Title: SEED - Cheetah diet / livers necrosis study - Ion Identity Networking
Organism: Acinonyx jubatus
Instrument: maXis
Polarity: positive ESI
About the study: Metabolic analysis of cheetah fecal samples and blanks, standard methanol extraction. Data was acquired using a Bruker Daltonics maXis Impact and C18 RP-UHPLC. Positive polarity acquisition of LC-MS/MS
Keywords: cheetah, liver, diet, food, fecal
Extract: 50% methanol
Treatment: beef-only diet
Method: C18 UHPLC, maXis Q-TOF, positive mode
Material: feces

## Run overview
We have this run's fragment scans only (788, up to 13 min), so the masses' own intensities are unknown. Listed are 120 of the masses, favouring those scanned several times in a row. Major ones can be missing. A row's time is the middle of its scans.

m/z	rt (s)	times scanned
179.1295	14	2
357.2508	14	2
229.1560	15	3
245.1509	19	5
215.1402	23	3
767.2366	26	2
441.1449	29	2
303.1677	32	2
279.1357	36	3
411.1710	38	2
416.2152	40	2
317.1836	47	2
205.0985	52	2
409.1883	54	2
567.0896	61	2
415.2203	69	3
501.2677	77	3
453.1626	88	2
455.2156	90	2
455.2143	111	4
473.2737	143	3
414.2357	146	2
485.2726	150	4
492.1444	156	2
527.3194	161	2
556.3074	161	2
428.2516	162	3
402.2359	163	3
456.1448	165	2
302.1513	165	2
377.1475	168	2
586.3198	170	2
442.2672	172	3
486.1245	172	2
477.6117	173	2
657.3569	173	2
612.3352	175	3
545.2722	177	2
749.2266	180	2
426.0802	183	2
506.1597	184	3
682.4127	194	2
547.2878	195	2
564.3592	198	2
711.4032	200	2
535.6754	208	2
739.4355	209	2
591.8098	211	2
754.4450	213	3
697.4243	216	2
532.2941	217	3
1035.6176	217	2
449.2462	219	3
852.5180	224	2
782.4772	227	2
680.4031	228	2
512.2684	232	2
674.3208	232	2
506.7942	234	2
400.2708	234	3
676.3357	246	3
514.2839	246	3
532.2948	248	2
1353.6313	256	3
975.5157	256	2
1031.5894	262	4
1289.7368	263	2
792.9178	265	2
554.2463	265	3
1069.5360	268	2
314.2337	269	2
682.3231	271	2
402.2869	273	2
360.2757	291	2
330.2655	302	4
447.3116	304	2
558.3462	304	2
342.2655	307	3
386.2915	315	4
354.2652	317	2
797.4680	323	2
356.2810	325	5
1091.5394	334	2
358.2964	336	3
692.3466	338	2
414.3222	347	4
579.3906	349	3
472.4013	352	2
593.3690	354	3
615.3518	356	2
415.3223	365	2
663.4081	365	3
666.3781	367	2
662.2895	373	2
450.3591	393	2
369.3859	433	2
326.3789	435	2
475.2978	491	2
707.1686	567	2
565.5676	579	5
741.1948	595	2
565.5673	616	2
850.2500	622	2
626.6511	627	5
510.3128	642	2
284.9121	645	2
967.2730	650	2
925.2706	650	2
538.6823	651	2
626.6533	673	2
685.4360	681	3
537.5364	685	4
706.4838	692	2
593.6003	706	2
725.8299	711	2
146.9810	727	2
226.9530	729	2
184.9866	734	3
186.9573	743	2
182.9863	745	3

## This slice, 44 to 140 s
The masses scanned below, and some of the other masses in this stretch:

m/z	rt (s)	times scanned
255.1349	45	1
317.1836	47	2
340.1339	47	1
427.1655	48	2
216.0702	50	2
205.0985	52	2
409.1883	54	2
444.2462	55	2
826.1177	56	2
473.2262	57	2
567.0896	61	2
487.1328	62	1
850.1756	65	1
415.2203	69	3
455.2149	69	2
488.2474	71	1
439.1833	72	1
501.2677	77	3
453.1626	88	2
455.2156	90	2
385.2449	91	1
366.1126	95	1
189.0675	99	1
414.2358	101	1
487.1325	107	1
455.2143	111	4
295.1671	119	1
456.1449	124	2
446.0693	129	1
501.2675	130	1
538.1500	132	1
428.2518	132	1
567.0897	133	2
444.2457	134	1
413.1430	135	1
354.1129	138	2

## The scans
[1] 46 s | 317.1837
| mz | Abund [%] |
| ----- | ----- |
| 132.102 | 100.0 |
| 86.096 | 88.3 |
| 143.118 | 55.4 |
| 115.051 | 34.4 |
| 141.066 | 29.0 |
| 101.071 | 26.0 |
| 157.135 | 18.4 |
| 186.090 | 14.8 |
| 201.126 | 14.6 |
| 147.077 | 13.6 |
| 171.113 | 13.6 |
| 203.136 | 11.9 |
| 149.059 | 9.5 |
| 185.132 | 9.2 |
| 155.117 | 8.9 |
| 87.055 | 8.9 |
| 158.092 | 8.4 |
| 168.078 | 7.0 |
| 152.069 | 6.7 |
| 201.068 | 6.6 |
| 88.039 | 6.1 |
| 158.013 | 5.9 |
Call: Ion C13H25N4O5+, likely [M+H]+ of C13H24N4O5; structure open. (p = 0.94). Likely class: Polypeptides.
Fragment ions: 201.126: C9H17N2O3+ | 171.113: C8H15N2O2+ | 168.078: C7H10N3O2+ | 158.092: C6H12N3O2+ | 157.135: C8H17N2O+ | 149.059: C9H9O2+ | 147.077: C5H11N2O3+ | 143.118: C7H15N2O+ | 141.066: C6H9N2O2+ | 132.102: C6H14NO2+ | 115.051: C4H7N2O2+ | 101.071: C4H9N2O+ | 87.055: C3H7N2O+ | 86.096: C5H12N+

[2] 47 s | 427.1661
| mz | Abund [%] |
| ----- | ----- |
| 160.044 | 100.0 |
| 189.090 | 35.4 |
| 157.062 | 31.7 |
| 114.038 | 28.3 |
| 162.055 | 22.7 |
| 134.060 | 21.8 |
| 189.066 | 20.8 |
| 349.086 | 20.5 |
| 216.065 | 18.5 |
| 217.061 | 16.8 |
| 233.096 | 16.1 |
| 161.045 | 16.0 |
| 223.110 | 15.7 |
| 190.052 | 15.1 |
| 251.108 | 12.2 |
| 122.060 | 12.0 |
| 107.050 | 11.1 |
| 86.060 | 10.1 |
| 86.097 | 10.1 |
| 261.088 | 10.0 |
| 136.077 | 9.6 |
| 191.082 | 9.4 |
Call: Small ions: 86.097 C5H12N+, 86.060 C4H8NO+.

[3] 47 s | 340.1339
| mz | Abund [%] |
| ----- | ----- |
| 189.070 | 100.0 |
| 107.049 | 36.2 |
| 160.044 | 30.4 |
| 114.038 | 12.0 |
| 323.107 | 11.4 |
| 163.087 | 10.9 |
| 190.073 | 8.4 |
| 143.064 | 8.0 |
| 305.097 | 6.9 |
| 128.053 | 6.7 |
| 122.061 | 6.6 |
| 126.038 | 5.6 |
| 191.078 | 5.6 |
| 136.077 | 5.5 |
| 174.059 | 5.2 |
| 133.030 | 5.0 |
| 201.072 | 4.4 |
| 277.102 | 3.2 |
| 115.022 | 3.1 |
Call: Tentatively CC1(C)SC(CNC(=O)C(N)c2ccc(O)cc2)NC1C(=O)O (C15H21N3O4S, [M+H]+). (p = 0.63).
Fragment ions: 323.107: C15H19N2O4S+ (loss of NH3) | 305.097: C15H17N2O3S+ (loss of H2O + NH3) | 201.072: C8H13N2O2S+ | 189.070: C7H13N2O2S+ | 174.059: C7H12NO2S+ | 163.087: C9H11N2O+ | 160.044: C6H10NO2S+ | 143.064: C6H11N2S+ | 136.077: C8H10NO+ | 133.030: C8H5O2+ | 128.053: C6H10NS+ | 126.038: C6H8NS+ | 122.061: C7H8NO+ | 114.038: C5H8NS+ | 107.049: C7H7O+
Structure candidates for C15H21N3O4S [M+H]+, most likely first: CC1(C)SC(CNC(=O)C(N)c2ccc(O)cc2)NC1C(=O)O 0.63 | none of these 0.37

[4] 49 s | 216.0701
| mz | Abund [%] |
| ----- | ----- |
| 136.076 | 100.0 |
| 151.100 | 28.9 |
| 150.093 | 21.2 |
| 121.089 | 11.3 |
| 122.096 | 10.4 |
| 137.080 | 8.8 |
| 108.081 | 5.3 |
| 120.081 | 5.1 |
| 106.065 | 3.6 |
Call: Ion C9H14NO3S+, likely [M+H]+ of C9H13NO3S; structure open. (p = 0.97).
Fragment ions: 150.093: C9H12NO+ (loss of H2O2S) | 136.076: C8H10NO+ (loss of CH4O2S) | 122.096: C8H12N+ (loss of CH2O3S) | 120.081: C8H10N+ (loss of CH4O3S) | 108.081: C7H10N+
Structure candidates for C9H13NO3S [M+H]+, most likely first: (4-methoxy-3,5-dimethyl-2-pyridinyl)methanesulfinic acid, COc1c(C)cnc(CS(=O)O)c1C 0.14 | none of these 0.86

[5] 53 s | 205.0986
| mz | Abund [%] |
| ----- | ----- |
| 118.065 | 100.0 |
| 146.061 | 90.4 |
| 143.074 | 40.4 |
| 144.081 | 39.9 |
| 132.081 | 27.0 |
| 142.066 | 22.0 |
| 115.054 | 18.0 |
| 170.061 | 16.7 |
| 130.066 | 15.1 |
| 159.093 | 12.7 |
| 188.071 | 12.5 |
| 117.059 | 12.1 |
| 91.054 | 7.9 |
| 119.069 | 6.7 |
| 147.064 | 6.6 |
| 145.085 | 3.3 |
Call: C11H12N2O2, seen as [M+H]+. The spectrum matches Tryptophan, NC(Cc1c[nH]c2ccccc12)C(=O)O (MSI level 2).
Fragment ions: 188.071: C11H10NO2+ (loss of NH3) | 170.061: C11H8NO+ (loss of H2O + NH3) | 159.093: C10H11N2+ tryptophan immonium | 146.061: C9H8NO+ (loss of C2H5NO) | 144.081: C10H10N+ (loss of CH3NO2) | 142.066: C10H8N+ (loss of CH5NO2) | 132.081: C9H10N+ from *Cc1c[nH]c2ccccc12 | 130.066: C9H8N+ indolylmethyl (quinolinium) | 118.065: C8H8N+ from *c1c[nH]c2ccccc12 | 115.054: C9H7+ (loss of C2H6N2O2) | 91.054: C7H7+

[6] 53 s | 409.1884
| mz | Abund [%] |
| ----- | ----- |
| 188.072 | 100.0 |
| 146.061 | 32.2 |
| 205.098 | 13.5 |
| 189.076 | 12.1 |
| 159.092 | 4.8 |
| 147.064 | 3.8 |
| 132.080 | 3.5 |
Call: Comes out with scan 5, and together they fit one molecule, C11H12N2O2, as [M+H]+ there and [2M+H]+ here. The ion is then C22H25N4O4+.
Fragment ions: 205.098: C11H13N2O2+ | 188.072: C11H10NO2+ | 159.092: C10H11N2+ | 146.061: C9H8NO+

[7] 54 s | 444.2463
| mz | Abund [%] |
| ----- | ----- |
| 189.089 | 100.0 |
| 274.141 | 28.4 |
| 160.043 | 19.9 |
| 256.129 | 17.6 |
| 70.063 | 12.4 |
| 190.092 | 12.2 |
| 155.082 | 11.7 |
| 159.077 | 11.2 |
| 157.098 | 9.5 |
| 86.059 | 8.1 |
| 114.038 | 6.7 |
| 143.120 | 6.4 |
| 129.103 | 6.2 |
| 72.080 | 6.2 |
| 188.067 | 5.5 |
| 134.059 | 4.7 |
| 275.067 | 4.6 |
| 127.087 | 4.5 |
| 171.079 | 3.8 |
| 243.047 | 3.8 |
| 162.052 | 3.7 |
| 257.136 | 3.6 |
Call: Tentative composition C19H34N5O7+. (p = 0.50).
Fragment ions: 274.141: C11H20N3O5+ | 256.129: C11H18N3O4+ | 189.089: C7H13N2O4+ | 188.067: C6H10N3O4+ | 159.077: C6H11N2O3+ | 157.098: C7H13N2O2+ | 155.082: C7H11N2O2+ | 143.120: C7H15N2O+ | 129.103: C6H13N2O+ | 127.087: C6H11N2O+ | 72.080: C4H10N+

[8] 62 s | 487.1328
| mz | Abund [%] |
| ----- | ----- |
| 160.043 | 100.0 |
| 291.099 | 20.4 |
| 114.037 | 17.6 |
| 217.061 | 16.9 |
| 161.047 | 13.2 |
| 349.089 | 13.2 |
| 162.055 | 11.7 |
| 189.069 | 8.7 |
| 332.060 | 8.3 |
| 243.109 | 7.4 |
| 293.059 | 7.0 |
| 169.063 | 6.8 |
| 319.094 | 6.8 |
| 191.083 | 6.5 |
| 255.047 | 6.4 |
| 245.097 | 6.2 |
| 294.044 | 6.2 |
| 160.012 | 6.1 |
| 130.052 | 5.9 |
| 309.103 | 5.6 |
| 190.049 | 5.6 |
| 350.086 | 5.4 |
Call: Tentative composition C19H27N4O7S2+. (p = 0.69).
Fragment ions: 243.109: C9H15N4O4+ | 191.083: C10H11N2O2+ | 169.063: C7H9N2O3+ | 162.055: C9H8NO2+ | 160.043: C6H10NO2S+ | 130.052: C5H8NO3+ | 114.037: C5H8NS+

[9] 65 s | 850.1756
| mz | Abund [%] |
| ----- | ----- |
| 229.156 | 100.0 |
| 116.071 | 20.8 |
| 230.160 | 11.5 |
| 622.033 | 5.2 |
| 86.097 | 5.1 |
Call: Small ions: 116.071 C5H10NO2+, 86.097 C5H12N+.

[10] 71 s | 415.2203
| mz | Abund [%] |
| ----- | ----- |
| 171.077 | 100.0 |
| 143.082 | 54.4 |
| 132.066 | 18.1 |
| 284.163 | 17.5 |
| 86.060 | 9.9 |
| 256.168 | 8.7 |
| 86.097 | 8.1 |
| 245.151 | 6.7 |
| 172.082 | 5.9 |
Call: Ion C18H31N4O7+, likely [M+H]+ of C18H30N4O7; structure open. (p = 1.00). Likely class: Carboxylic acids and derivatives.
Fragment ions: 284.163: C13H22N3O4+ | 256.168: C12H22N3O3+ | 245.151: C11H21N2O4+ | 171.077: C7H11N2O3+ | 143.082: C6H11N2O2+ | 132.066: C5H10NO3+ | 86.097: C5H12N+ | 86.060: C4H8NO+
Structure candidates for C18H30N4O7 [M+H]+, most likely first: CC(C)CC(NC(=O)CNC(=O)C1CC(O)CN1)C(=O)N1CC(O)CC1C(=O)O (in silico) 0.07 | CC(=O)NC(C)C(=O)NCC(=O)NC(CC(C)C)C(=O)N1CC(O)CC1C(=O)O (in silico) 0.03 | none of these 0.90

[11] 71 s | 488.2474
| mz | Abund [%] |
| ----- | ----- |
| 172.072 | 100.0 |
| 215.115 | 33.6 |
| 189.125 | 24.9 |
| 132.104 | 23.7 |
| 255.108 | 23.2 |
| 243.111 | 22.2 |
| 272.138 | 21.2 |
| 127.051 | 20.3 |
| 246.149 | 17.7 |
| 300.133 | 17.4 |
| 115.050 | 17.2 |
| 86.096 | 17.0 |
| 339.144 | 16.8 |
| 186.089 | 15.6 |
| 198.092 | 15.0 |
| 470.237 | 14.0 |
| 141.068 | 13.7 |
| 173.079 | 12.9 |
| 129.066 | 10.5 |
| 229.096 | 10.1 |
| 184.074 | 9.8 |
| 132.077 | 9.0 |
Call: Ion C19H34N7O8+, likely [M+H]+ of C19H33N7O8; structure open. (p = 0.95).
Fragment ions: 470.237: C19H32N7O7+ (loss of H2O) | 215.115: C8H15N4O3+ | 198.092: C13H12NO+ | 189.125: C8H17N2O3+ | 172.072: C6H10N3O3+ | 141.068: C6H9N2O2+ | 132.104: C6H14NO2+ | 132.077: C4H10N3O2+ | 129.066: C5H9N2O2+ | 127.051: C5H7N2O2+ | 115.050: C4H7N2O2+ | 86.096: C5H12N+

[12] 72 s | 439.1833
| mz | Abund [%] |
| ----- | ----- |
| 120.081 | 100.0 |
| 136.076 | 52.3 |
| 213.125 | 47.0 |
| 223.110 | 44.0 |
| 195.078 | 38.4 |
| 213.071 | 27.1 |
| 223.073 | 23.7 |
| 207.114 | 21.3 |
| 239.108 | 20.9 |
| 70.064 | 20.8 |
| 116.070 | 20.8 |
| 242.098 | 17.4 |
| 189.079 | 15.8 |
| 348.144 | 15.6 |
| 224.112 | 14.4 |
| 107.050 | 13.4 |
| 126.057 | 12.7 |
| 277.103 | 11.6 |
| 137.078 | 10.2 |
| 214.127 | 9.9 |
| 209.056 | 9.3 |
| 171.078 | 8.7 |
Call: Tentative composition C19H27N4O8+. (p = 0.69).
Fragment ions: 277.103: C10H17N2O7+ | 239.108: C16H15O2+ | 223.110: C11H15N2O3+ | 223.073: C10H11N2O4+ | 213.125: C10H17N2O3+ | 209.056: C9H9N2O4+ | 207.114: C11H15N2O2+ | 195.078: C9H11N2O3+ | 189.079: C9H9N4O+ | 171.078: C7H11N2O3+ | 136.076: C8H10NO+ | 126.057: C6H8NO2+ | 120.081: C8H10N+ | 116.070: C5H10NO2+ | 107.050: C7H7O+ | 70.064: C4H8N+
Structure candidates for C19H26N4O8 [M+H]+, most likely first: NC(CCC(=O)O)C(=O)NC(CO)C(=O)NC(Cc1ccccc1)C(=O)NCC(=O)O (in silico) 0.17 | none of these 0.83

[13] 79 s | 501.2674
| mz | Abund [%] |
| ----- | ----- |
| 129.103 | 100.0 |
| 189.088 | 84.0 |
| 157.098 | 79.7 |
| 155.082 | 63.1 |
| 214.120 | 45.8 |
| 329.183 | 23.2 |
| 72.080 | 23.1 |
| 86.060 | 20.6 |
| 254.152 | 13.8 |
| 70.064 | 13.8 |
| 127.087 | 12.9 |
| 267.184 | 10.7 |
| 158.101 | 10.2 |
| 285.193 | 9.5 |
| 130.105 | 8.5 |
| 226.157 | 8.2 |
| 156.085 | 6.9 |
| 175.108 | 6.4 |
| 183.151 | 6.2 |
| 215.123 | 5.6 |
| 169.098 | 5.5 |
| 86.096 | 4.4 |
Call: Ion C21H37N6O8+, likely [M+H]+ of C21H36N6O8; structure open. (p = 0.88).
Fragment ions: 329.183: C14H25N4O5+ | 285.193: C13H25N4O3+ | 254.152: C12H20N3O3+ | 226.157: C11H20N3O2+ | 214.120: C9H16N3O3+ | 183.151: C10H19N2O+ | 175.108: C7H15N2O3+ | 169.098: C8H13N2O2+ | 157.098: C7H13N2O2+ | 155.082: C7H11N2O2+ | 129.103: C6H13N2O+ | 127.087: C6H11N2O+ | 86.096: C5H12N+ | 86.060: C4H8NO+ | 72.080: C4H10N+ | 70.064: C4H8N+
Structure candidates for C21H36N6O8 [M+H]+, most likely first: CC(C)C(NC(=O)CN)C(=O)NCC(=O)NC(C(=O)N1CC(O)CC1C(=O)NCC(=O)O)C(C)C (in silico) 0.14 | none of these 0.86

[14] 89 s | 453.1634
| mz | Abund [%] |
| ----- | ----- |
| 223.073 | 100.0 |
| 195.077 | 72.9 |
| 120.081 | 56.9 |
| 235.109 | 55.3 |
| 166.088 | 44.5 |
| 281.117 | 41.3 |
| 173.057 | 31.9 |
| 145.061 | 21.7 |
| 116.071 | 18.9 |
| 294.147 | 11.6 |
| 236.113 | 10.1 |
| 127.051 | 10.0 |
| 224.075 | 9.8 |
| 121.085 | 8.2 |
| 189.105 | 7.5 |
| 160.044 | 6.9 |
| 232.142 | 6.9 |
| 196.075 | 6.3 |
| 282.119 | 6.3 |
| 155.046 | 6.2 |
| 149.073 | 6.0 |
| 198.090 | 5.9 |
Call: Ion C19H25N4O9+, likely [M+H]+ of C19H24N4O9; structure open. (p = 0.96).
Fragment ions: 294.147: C14H20N3O4+ | 235.109: C12H15N2O3+ | 223.073: C10H11N2O4+ | 196.075: C13H10NO+ | 195.077: C9H11N2O3+ | 189.105: C11H13N2O+ | 173.057: C6H9N2O4+ | 166.088: C9H12NO2+ | 155.046: C6H7N2O3+ | 149.073: C8H9N2O+ | 145.061: C5H9N2O3+ | 127.051: C5H7N2O2+ | 120.081: C8H10N+ | 116.071: C5H10NO2+
Structure candidates for C19H24N4O9 [M+H]+, most likely first: NC(CC(=O)O)C(=O)NCC(=O)NC(CC(=O)O)C(=O)NC(Cc1ccccc1)C(=O)O (in silico) 0.08 | NCC(=O)NC(CC(=O)O)C(=O)NC(CC(=O)O)C(=O)NC(Cc1ccccc1)C(=O)O (in silico) 0.07 | none of these 0.85

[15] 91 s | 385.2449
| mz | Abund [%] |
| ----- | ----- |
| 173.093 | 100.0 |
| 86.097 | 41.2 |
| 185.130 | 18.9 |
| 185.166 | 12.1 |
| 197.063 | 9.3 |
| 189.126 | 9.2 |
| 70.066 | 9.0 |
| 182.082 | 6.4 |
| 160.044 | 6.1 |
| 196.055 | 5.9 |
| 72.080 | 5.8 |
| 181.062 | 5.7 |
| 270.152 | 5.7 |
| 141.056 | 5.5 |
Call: Ion C18H33N4O5+, likely [M+H]+ of C18H32N4O5; structure open. (p = 0.91).
Fragment ions: 270.152: C17H20NO2+ | 189.126: C8H17N2O3+ | 185.166: C10H21N2O+ | 185.130: C9H17N2O2+ | 182.082: C9H12NO3+ | 181.062: C8H9N2O3+ | 173.093: C7H13N2O3+ | 141.056: C7H9O3+ | 86.097: C5H12N+ | 72.080: C4H10N+ | 70.066: C4H8N+
Structure candidates for C18H32N4O5 [M+H]+, most likely first: CC(C)CC(NC(=O)C(N)C(C)C)C(=O)N1CCCC1C(=O)NCC(=O)O 0.27 | CCC(C)C(NC(=O)C(N)C(C)C)C(=O)N1CCCC1C(=O)NCC(=O)O (in silico) 0.08 | CC(C)CC(N)C(=O)NC(C(=O)N1CCCC1C(=O)NCC(=O)O)C(C)C (in silico) 0.03 | CCC(C)C(N)C(=O)NC(C(=O)N1CCCC1C(=O)NCC(=O)O)C(C)C (in silico) 0.03 | none of these 0.59

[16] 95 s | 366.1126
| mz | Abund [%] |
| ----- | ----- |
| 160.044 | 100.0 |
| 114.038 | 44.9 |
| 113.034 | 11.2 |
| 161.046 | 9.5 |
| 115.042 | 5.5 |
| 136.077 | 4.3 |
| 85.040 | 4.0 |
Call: Ion C16H20N3O5S+, likely [M+H]+ of C16H19N3O5S; structure open. (p = 0.97). Likely class: Peptidomimetics.
Fragment ions: 160.044: C6H10NO2S+ | 136.077: C8H10NO+ | 114.038: C5H8NS+ | 113.034: C4H5N2O2+
Structure candidates for C16H19N3O5S [M+H]+, most likely first: amoxicillin diketopiperazine, CC1(C)SC(C2NC(=O)C(c3ccc(O)cc3)NC2=O)NC1C(=O)O 0.18 | none of these 0.82

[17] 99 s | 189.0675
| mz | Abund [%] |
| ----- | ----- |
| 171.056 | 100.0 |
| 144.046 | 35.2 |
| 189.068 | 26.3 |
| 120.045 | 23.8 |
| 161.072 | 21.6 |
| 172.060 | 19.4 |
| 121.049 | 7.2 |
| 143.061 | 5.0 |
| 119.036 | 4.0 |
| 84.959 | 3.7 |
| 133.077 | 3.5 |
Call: Ion C10H9N2O2+, likely [M+H]+ of C10H8N2O2; structure open. (p = 0.92).
Fragment ions: 189.068: C10H9N2O2+ (precursor) | 171.056: C10H7N2O+ (loss of H2O) | 161.072: C9H9N2O+ (loss of CO) | 144.046: C9H6NO+ (loss of CH3NO) | 143.061: C9H7N2+ (loss of CH2O2) | 120.045: C7H6NO+ (loss of C3H3NO)

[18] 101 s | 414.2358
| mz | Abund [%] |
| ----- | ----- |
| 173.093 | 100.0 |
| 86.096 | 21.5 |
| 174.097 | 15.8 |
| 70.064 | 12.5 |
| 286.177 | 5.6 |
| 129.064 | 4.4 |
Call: Tentative composition C18H32N5O6+. (p = 0.72).
Fragment ions: 286.177: C13H24N3O4+ | 173.093: C7H13N2O3+ | 86.096: C5H12N+ | 70.064: C4H8N+

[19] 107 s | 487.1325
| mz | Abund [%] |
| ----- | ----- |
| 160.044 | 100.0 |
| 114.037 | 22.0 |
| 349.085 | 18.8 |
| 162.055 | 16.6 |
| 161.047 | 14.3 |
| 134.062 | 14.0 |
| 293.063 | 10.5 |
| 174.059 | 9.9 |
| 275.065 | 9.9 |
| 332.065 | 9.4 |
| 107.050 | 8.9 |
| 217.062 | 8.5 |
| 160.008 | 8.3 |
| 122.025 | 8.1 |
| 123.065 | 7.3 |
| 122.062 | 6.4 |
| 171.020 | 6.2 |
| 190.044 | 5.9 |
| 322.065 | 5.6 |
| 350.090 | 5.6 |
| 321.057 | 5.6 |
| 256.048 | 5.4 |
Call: Tentative composition C19H27N4O7S2+. (p = 0.69).
Fragment ions: 332.065: C13H18NO5S2+ | 190.044: C9H8N3S+ | 174.059: C7H12NO2S+ | 162.055: C9H8NO2+ | 160.044: C6H10NO2S+ | 160.008: C5H6NO3S+ | 123.065: C4H11O4+ | 122.062: C7H8NO+ | 122.025: C6H4NO2+ | 114.037: C5H8NS+ | 107.050: C7H7O+

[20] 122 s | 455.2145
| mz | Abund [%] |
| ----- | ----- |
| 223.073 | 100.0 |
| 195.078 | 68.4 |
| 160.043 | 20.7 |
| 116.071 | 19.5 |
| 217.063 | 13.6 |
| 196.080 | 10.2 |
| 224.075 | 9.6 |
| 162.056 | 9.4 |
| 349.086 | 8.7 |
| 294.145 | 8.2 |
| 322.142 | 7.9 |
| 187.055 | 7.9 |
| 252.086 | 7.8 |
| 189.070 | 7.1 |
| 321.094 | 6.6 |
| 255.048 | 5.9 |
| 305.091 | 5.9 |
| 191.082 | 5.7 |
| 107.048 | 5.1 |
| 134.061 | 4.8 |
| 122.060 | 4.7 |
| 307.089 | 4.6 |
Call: Reads as calcium adduct ion (CaC16H37N3O9+). (p = 0.50)

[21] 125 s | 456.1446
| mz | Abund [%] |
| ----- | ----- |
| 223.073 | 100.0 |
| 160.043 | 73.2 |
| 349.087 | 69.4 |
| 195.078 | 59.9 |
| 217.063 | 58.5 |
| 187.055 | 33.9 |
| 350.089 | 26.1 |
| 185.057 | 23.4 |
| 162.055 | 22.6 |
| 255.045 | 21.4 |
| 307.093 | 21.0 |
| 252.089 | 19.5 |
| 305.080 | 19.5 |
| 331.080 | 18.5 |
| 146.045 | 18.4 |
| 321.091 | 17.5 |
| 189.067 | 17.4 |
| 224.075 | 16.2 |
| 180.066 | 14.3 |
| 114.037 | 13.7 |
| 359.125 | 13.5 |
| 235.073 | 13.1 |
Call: Candidate ion formulas, none certain: C19H26N3O8S+ 0.12.

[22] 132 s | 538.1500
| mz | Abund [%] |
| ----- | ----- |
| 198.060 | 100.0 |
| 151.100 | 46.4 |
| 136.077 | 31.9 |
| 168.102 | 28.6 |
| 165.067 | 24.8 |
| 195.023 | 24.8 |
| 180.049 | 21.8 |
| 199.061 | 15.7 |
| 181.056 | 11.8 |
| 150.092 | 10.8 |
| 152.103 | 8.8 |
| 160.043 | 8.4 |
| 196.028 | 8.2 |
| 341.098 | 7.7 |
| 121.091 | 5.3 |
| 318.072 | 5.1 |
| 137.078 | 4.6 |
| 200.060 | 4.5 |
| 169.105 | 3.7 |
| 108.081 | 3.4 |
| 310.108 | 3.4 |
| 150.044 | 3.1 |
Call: Tentative composition C23H28N3O10S+. (p = 0.58).
Fragment ions: 318.072: C14H12N3O6+ | 200.060: C5H14NO5S+ | 180.049: C9H10NOS+ | 168.102: C9H14NO2+ | 165.067: C8H9N2O2+ | 160.043: C6H10NO2S+ | 150.092: C9H12NO+ | 136.077: C8H10NO+

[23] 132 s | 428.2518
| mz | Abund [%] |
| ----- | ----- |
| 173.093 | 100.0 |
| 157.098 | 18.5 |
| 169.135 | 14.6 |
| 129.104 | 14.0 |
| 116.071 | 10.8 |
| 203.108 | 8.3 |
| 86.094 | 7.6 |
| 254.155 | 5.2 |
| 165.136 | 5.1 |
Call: Ion C19H34N5O6+, likely [M+H]+ of C19H33N5O6; structure open. (p = 0.91).
Fragment ions: 254.155: C17H20NO+ | 203.108: C13H15O2+ | 173.093: C7H13N2O3+ | 169.135: C9H17N2O+ | 165.136: C5H17N4O2+ | 157.098: C7H13N2O2+ | 129.104: C6H13N2O+ | 116.071: C5H10NO2+
Structure candidates for C19H33N5O6 [M+H]+, most likely first: CC(C)C(NC(=O)CN)C(=O)NC(C(=O)NCC(=O)N1CCCC1C(=O)O)C(C)C (in silico) 0.17 | CC(C)C(N)C(=O)NCC(=O)NC(C(=O)NCC(=O)N1CCCC1C(=O)O)C(C)C (in silico) 0.05 | none of these 0.78

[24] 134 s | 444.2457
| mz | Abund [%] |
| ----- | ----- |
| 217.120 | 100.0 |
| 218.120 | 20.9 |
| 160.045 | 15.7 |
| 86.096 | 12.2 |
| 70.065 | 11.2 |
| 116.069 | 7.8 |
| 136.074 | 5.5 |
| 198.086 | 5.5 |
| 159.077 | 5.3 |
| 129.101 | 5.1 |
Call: Ion C19H34N5O7+, likely [M+H]+ of C19H33N5O7; structure open. A better scan would help confirm this. (p = 0.74).
Fragment ions: 218.120: C13H16NO2+ | 217.120: C9H17N2O4+ | 159.077: C6H11N2O3+ | 86.096: C5H12N+ | 70.065: C4H8N+

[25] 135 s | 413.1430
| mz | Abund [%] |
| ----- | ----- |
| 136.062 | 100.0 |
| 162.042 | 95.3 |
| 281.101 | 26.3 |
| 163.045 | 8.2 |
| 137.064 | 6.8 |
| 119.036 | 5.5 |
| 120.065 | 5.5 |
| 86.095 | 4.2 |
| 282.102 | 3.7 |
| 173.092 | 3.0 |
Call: Level 2: N6-Threonylcarbamoyladenosine | C15H20N6O8 | [M+H]+ | CC(O)C(NC(=O)Nc1ncnc2c1ncn2C1OC(CO)C(O)C1O)C(=O)O Isomers are not excluded.
Fragment ions: 281.101: C10H13N6O4+ from *n1cnc2c(NC(=O)NC(C(=O)O)C(C)O)ncnc21 | 119.036: C5H3N4+

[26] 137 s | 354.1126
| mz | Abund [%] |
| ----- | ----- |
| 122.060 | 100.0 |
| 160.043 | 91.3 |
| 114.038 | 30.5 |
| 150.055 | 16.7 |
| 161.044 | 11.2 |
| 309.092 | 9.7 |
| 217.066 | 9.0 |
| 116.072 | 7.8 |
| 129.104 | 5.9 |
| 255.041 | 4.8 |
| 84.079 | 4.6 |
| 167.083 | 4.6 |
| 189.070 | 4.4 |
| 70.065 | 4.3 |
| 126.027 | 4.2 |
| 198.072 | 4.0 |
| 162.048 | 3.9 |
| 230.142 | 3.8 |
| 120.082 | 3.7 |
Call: Tentative composition C15H20N3O5S+. (p = 0.54).
Fragment ions: 309.092: C14H17N2O4S+ (loss of CH3NO) | 217.066: C8H13N2O3S+ | 167.083: C8H11N2O2+ | 160.043: C6H10NO2S+ | 150.055: C8H8NO2+ | 129.104: C6H13N2O+ | 122.060: C7H8NO+ | 116.072: C5H10NO2+ | 114.038: C5H8NS+ | 70.065: C4H8N+

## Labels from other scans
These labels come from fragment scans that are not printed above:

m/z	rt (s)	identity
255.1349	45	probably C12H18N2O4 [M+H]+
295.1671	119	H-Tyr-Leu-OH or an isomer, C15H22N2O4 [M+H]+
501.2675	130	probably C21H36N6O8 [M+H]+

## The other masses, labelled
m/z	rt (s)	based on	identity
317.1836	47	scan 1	probably C13H24N4O5 [M+H]+
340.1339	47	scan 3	tentatively CC1(C)SC(CNC(=O)C(N)c2ccc(O)cc2)NC1C(=O)O, C15H21N3O4S [M+H]+
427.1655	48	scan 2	unknown
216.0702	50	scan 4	probably C9H13NO3S [M+H]+
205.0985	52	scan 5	putatively Tryptophan, C11H12N2O2 [M+H]+
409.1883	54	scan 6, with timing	probably [2M+H]+ of the molecule that gives 205.0985 (putatively Tryptophan)
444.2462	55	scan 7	tentatively C19H34N5O7+
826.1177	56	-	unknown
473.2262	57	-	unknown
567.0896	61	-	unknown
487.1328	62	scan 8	tentatively C19H27N4O7S2+
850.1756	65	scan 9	unknown
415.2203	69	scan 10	probably C18H30N4O7 [M+H]+
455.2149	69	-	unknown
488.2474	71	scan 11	probably C19H33N7O8 [M+H]+
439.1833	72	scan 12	tentatively C19H27N4O8+
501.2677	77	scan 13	probably C21H36N6O8 [M+H]+
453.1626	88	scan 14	probably C19H24N4O9 [M+H]+
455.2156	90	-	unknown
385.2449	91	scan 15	probably C18H32N4O5 [M+H]+
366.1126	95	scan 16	probably C16H19N3O5S [M+H]+
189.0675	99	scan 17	probably C10H8N2O2 [M+H]+
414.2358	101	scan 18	tentatively C18H32N5O6+
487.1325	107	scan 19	tentatively C19H27N4O7S2+
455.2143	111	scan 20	probably a calcium adduct ion
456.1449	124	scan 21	unknown
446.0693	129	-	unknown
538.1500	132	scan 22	tentatively C23H28N3O10S+
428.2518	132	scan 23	probably C19H33N5O6 [M+H]+
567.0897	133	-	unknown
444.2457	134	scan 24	probably C19H33N5O7 [M+H]+
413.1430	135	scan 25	putatively N6-Threonylcarbamoyladenosine, C15H20N6O8 [M+H]+
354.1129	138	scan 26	tentatively C15H20N3O5S+

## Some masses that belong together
- At 52 s, 2 masses probably come from one molecule, putatively Tryptophan (C11H12N2O2): 205.0985 [M+H]+ and 409.1883 [2M+H]+.